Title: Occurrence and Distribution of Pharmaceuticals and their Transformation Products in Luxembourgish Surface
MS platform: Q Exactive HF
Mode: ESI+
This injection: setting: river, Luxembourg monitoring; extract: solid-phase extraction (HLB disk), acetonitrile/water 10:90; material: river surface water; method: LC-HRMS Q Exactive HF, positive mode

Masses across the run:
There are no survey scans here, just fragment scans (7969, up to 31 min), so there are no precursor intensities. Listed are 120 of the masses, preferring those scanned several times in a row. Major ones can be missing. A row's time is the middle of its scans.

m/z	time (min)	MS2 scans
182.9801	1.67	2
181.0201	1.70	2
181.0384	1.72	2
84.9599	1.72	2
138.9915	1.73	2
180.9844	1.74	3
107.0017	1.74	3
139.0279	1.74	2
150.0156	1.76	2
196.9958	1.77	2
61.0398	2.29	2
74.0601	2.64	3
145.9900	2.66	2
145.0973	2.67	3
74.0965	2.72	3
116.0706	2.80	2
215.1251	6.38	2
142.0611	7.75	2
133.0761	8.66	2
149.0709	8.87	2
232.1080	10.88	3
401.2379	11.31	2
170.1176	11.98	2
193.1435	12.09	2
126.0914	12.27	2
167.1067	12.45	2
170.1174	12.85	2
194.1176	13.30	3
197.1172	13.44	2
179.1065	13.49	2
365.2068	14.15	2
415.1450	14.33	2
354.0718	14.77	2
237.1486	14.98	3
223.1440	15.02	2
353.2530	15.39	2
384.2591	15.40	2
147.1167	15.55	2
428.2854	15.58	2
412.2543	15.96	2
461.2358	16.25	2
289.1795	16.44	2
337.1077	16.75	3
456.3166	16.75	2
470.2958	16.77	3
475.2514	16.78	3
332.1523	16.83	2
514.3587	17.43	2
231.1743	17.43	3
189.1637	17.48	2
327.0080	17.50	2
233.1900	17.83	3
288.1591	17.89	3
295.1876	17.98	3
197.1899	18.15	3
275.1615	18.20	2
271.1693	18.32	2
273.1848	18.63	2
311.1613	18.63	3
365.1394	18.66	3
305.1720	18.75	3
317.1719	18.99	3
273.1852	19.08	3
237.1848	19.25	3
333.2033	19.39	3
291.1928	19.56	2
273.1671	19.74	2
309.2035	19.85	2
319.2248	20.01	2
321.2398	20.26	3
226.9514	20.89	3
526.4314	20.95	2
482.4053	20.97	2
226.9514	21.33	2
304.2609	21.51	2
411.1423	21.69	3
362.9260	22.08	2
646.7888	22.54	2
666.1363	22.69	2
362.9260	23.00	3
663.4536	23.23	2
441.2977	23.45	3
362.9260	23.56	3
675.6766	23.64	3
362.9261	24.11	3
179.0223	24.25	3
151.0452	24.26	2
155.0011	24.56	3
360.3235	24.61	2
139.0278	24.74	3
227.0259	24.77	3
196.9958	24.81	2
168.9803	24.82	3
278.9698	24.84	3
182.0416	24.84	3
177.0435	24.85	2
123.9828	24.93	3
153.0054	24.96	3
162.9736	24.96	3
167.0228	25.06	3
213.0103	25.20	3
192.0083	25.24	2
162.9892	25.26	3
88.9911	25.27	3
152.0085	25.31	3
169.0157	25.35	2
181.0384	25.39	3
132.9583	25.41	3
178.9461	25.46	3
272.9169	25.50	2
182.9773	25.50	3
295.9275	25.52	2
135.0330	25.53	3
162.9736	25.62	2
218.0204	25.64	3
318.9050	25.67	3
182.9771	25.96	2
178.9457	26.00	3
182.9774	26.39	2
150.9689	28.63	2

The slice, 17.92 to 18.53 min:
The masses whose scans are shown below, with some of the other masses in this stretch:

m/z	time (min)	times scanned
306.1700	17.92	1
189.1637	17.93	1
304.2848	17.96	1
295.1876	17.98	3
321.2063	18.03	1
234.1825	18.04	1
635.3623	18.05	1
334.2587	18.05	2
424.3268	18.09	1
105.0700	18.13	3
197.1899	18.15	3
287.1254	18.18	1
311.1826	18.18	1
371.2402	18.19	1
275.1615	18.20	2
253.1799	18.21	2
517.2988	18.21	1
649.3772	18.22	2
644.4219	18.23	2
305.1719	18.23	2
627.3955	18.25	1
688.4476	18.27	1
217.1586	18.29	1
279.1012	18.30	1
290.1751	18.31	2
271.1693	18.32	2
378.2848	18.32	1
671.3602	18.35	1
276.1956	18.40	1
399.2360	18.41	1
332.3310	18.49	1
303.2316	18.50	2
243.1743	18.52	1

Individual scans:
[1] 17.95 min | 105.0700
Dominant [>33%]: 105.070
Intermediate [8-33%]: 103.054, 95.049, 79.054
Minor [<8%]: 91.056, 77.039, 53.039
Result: Composition C8H9+; not identified further.

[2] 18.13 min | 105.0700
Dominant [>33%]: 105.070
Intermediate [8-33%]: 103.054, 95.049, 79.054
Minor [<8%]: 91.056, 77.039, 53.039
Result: Composition C8H9+; not identified further.

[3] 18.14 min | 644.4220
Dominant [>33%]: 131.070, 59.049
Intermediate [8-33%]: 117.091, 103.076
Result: Likely formula C30H58O13 ([M+NH4]+, ion C30H62NO13+).
Peak formulas, by exact mass: 59.049 = C3H7O+; 103.076 = C5H11O2+; 117.091 = C6H13O2+; 131.070 = C6H11O3+

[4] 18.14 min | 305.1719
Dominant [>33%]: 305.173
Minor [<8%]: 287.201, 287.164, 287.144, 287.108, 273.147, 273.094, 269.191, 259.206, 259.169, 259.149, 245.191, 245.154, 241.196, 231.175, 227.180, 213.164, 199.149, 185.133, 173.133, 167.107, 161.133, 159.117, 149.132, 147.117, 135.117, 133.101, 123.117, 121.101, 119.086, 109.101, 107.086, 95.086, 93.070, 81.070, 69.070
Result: Ion formula probably C16H26NaO4+.
Peak formulas, by exact mass: 69.070 = C5H9+; 81.070 = C6H9+; 93.070 = C7H9+; 95.086 = C7H11+; 107.086 = C8H11+; 109.101 = C8H13+; 119.086 = C9H11+; 121.101 = C9H13+; 123.117 = C9H15+; 133.101 = C10H13+; 135.117 = C10H15+; 147.117 = C11H15+; 149.132 = C11H17+; 159.117 = C12H15+; 161.133 = C12H17+; 167.107 = C10H15O2+; 173.133 = C13H17+; 185.133 = C14H17+; 199.149 = C15H19+; 213.164 = C16H21+; 231.175 = C16H23O+; 245.154 = C16H21O2+; 273.147 = C15H22NaO3+; 305.173 = precursor

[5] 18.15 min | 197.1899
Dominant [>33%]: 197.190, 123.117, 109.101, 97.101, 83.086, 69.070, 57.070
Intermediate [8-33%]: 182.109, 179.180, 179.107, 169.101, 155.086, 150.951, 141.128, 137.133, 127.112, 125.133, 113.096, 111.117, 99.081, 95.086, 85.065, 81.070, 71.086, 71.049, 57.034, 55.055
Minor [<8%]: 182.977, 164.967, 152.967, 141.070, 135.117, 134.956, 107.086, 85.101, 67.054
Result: Composition C13H25O+; not identified further.
Peak formulas, by exact mass: 55.055 = C4H7+; 57.034 = C3H5O+; 57.070 = C4H9+; 67.054 = C5H7+; 69.070 = C5H9+; 71.049 = C4H7O+; 71.086 = C5H11+; 81.070 = C6H9+; 83.086 = C6H11+; 85.065 = C5H9O+; 85.101 = C6H13+; 95.086 = C7H11+; 97.101 = C7H13+; 99.081 = C6H11O+; 107.086 = C8H11+; 109.101 = C8H13+; 111.117 = C8H15+; 113.096 = C7H13O+; 123.117 = C9H15+; 125.133 = C9H17+; 127.112 = C8H15O+; 135.117 = C10H15+; 137.133 = C10H17+; 141.128 = C9H17O+; 179.180 = C13H23+; 197.190 = precursor

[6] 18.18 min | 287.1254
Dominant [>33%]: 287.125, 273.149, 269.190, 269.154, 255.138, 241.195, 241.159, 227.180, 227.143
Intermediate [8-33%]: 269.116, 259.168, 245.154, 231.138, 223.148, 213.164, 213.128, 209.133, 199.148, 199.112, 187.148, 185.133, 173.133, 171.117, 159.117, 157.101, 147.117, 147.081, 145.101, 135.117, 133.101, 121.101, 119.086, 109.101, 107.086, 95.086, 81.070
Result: Likely formula C15H20O4 ([M+Na]+, ion C15H20NaO4+).

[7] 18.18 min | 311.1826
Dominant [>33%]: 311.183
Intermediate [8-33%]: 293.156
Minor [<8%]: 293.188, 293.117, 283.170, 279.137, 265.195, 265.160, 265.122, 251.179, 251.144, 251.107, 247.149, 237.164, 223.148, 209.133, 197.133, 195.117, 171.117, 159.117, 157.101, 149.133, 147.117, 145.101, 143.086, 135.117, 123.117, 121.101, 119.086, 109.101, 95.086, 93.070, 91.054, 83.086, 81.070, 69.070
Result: Fragments with one fitting formula: 171.117 C13H15+, 159.117 C12H15+, 157.101 C12H13+, 149.133 C11H17+, 147.117 C11H15+, 145.101 C11H13+, 143.086 C11H11+, 135.117 C10H15+, 123.117 C9H15+, 121.101 C9H13+, 119.086 C9H11+, 109.101 C8H13+, 95.086 C7H11+, 93.070 C7H9+, 91.054 C7H7+, 83.086 C6H11+, 81.070 C6H9+, 69.070 C5H9+.

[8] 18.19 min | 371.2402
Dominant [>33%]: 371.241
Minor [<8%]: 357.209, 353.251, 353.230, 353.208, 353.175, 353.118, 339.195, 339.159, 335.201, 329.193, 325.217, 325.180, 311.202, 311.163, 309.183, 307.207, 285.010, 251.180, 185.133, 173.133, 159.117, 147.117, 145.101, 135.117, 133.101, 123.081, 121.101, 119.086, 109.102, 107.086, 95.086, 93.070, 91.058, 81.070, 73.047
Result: Mass differences fit H2O to 353.230, C3H6 to 329.193. Fragments with one fitting formula: 173.133 C13H17+, 159.117 C12H15+, 147.117 C11H15+, 145.101 C11H13+, 135.117 C10H15+, 133.101 C10H13+, 123.081 C8H11O+, 121.101 C9H13+, 119.086 C9H11+, 109.102 C8H13+, 107.086 C8H11+, 95.086 C7H11+, 93.070 C7H9+, 81.070 C6H9+.

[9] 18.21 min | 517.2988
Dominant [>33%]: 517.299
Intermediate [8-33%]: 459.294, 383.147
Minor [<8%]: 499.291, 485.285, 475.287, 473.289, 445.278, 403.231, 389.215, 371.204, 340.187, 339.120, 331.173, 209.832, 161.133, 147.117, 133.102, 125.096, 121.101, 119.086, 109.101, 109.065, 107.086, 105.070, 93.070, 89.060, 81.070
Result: Fragments with one fitting formula: 161.133 C12H17+, 147.117 C11H15+, 133.102 C10H13+, 125.096 C8H13O+, 121.101 C9H13+, 119.086 C9H11+, 109.101 C8H13+, 109.065 C7H9O+, 107.086 C8H11+, 105.070 C8H9+, 93.070 C7H9+, 89.060 C4H9O2+, 81.070 C6H9+.

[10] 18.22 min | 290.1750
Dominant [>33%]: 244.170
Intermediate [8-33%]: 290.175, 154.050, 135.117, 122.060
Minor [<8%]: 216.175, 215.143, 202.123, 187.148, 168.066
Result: Composition C17H24NO3+; not identified further.
Peak formulas, by exact mass: 122.060 = C7H8NO+; 135.117 = C10H15+; 154.050 = C7H8NO3+; 168.066 = C8H10NO3+; 187.148 = C14H19+; 202.123 = C13H16NO+; 215.143 = C15H19O+; 216.175 = C15H22N+; 244.170 = C16H22NO+; 290.175 = precursor

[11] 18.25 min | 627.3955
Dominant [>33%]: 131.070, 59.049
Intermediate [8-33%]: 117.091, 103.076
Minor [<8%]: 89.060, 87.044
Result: Appears at about the same time as scan 3, and together they fit one molecule, C30H58O13, as [M+NH4]+ there and [M+H]+ here. That would make the ion C30H59O13+.
Peak formulas, by exact mass: 59.049 = C3H7O+; 87.044 = C4H7O2+; 89.060 = C4H9O2+; 103.076 = C5H11O2+; 117.091 = C6H13O2+; 131.070 = C6H11O3+

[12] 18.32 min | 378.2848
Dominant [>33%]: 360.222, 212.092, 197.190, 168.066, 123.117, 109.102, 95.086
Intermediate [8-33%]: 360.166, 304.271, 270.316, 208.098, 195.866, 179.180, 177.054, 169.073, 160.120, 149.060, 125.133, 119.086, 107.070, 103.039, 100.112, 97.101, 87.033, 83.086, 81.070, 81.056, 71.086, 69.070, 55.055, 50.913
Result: Ion formula probably C19H40NO6+.
Peak formulas, by exact mass: 55.055 = C4H7+; 69.070 = C5H9+; 71.086 = C5H11+; 81.070 = C6H9+; 83.086 = C6H11+; 95.086 = C7H11+; 97.101 = C7H13+; 100.112 = C6H14N+; 103.039 = C4H7O3+; 107.070 = C4H11O3+; 109.102 = C8H13+; 119.086 = C9H11+; 123.117 = C9H15+; 125.133 = C9H17+; 149.060 = C9H9O2+; 168.066 = C8H10NO3+; 169.073 = C8H11NO3+•; 179.180 = C13H23+; 197.190 = C13H25O+

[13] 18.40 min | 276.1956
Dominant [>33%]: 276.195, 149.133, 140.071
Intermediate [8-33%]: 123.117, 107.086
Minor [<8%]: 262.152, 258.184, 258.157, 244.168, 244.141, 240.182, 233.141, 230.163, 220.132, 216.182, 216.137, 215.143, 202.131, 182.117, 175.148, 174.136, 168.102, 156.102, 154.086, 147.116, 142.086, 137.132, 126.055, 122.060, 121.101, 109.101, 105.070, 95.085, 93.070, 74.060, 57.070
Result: Composition C17H26NO2+; not identified further.
Peak formulas, by exact mass: 57.070 = C4H9+; 74.060 = C3H8NO+; 93.070 = C7H9+; 95.085 = C7H11+; 105.070 = C8H9+; 107.086 = C8H11+; 109.101 = C8H13+; 121.101 = C9H13+; 122.060 = C7H8NO+; 123.117 = C9H15+; 126.055 = C6H8NO2+; 137.132 = C10H17+; 140.071 = C7H10NO2+; 142.086 = C7H12NO2+; 147.116 = C11H15+; 149.133 = C11H17+; 154.086 = C8H12NO2+; 156.102 = C8H14NO2+; 168.102 = C9H14NO2+; 175.148 = C13H19+; 182.117 = C10H16NO2+; 215.143 = C15H19O+; 276.195 = precursor

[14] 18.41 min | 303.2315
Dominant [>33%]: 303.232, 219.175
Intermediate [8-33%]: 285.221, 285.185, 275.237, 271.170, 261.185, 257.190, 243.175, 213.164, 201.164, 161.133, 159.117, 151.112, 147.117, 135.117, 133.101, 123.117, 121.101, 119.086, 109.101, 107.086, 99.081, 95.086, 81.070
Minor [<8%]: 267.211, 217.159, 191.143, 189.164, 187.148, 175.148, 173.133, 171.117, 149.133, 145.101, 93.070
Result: Composition C20H31O2+; not identified further.
Peak formulas, by exact mass: 81.070 = C6H9+; 93.070 = C7H9+; 95.086 = C7H11+; 99.081 = C6H11O+; 107.086 = C8H11+; 109.101 = C8H13+; 119.086 = C9H11+; 121.101 = C9H13+; 123.117 = C9H15+; 133.101 = C10H13+; 135.117 = C10H15+; 145.101 = C11H13+; 147.117 = C11H15+; 149.133 = C11H17+; 151.112 = C10H15O+; 159.117 = C12H15+; 161.133 = C12H17+; 171.117 = C13H15+; 173.133 = C13H17+; 175.148 = C13H19+; 187.148 = C14H19+; 189.164 = C14H21+; 191.143 = C13H19O+; 201.164 = C15H21+; 213.164 = C16H21+; 217.159 = C15H21O+; 219.175 = C15H23O+; 243.175 = C17H23O+; 257.190 = C18H25O+; 261.185 = C17H25O2+; 267.211 = C20H27+; 275.237 = C19H31O+; 285.221 = C20H29O+; 303.232 = precursor

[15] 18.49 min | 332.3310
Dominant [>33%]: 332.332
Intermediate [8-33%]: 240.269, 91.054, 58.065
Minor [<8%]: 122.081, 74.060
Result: Composition C23H42N+; not identified further. Likely class: Benzene and substituted derivatives.
Peak formulas, by exact mass: 58.065 = C3H8N+; 91.054 = C7H7+; 240.269 = C16H34N+; 332.332 = precursor

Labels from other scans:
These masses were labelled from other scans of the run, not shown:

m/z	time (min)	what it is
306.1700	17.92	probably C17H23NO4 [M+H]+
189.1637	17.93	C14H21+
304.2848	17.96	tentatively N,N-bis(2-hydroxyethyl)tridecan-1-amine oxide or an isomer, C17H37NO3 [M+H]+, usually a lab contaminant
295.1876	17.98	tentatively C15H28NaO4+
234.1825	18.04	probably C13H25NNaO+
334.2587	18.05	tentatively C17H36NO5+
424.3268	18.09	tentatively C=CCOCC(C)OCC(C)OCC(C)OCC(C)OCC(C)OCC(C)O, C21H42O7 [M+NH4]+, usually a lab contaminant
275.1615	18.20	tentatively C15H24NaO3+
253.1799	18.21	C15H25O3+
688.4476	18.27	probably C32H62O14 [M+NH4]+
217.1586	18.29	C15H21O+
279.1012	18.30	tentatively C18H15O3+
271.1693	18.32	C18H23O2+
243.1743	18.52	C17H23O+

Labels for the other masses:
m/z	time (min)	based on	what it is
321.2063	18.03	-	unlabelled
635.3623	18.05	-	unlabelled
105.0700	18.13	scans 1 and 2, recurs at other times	probably C8H9+ (perhaps background, or a peak's tail)
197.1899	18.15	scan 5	C13H25O+
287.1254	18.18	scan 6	probably C15H20O4 [M+Na]+
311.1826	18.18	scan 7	unlabelled
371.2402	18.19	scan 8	unlabelled
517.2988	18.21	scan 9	unlabelled
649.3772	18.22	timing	probably [M+Na]+ of the molecule that gives 644.4219 (C30H58O13)
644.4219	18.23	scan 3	probably C30H58O13 [M+NH4]+
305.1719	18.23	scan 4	tentatively C16H26NaO4+
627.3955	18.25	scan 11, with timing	probably [M+H]+ of the molecule that gives 644.4219 (C30H58O13)
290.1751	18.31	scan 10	C17H24NO3+
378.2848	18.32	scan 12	tentatively C19H40NO6+
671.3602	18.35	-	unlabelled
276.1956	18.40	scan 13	C17H26NO2+
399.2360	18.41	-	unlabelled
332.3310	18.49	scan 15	C23H42N+
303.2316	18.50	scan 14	C20H31O2+

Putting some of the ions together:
- At 18.23 min, 3 masses probably come from one molecule, C30H58O13: 644.4219 [M+NH4]+, 627.3955 [M+H]+ and 649.3772 [M+Na]+.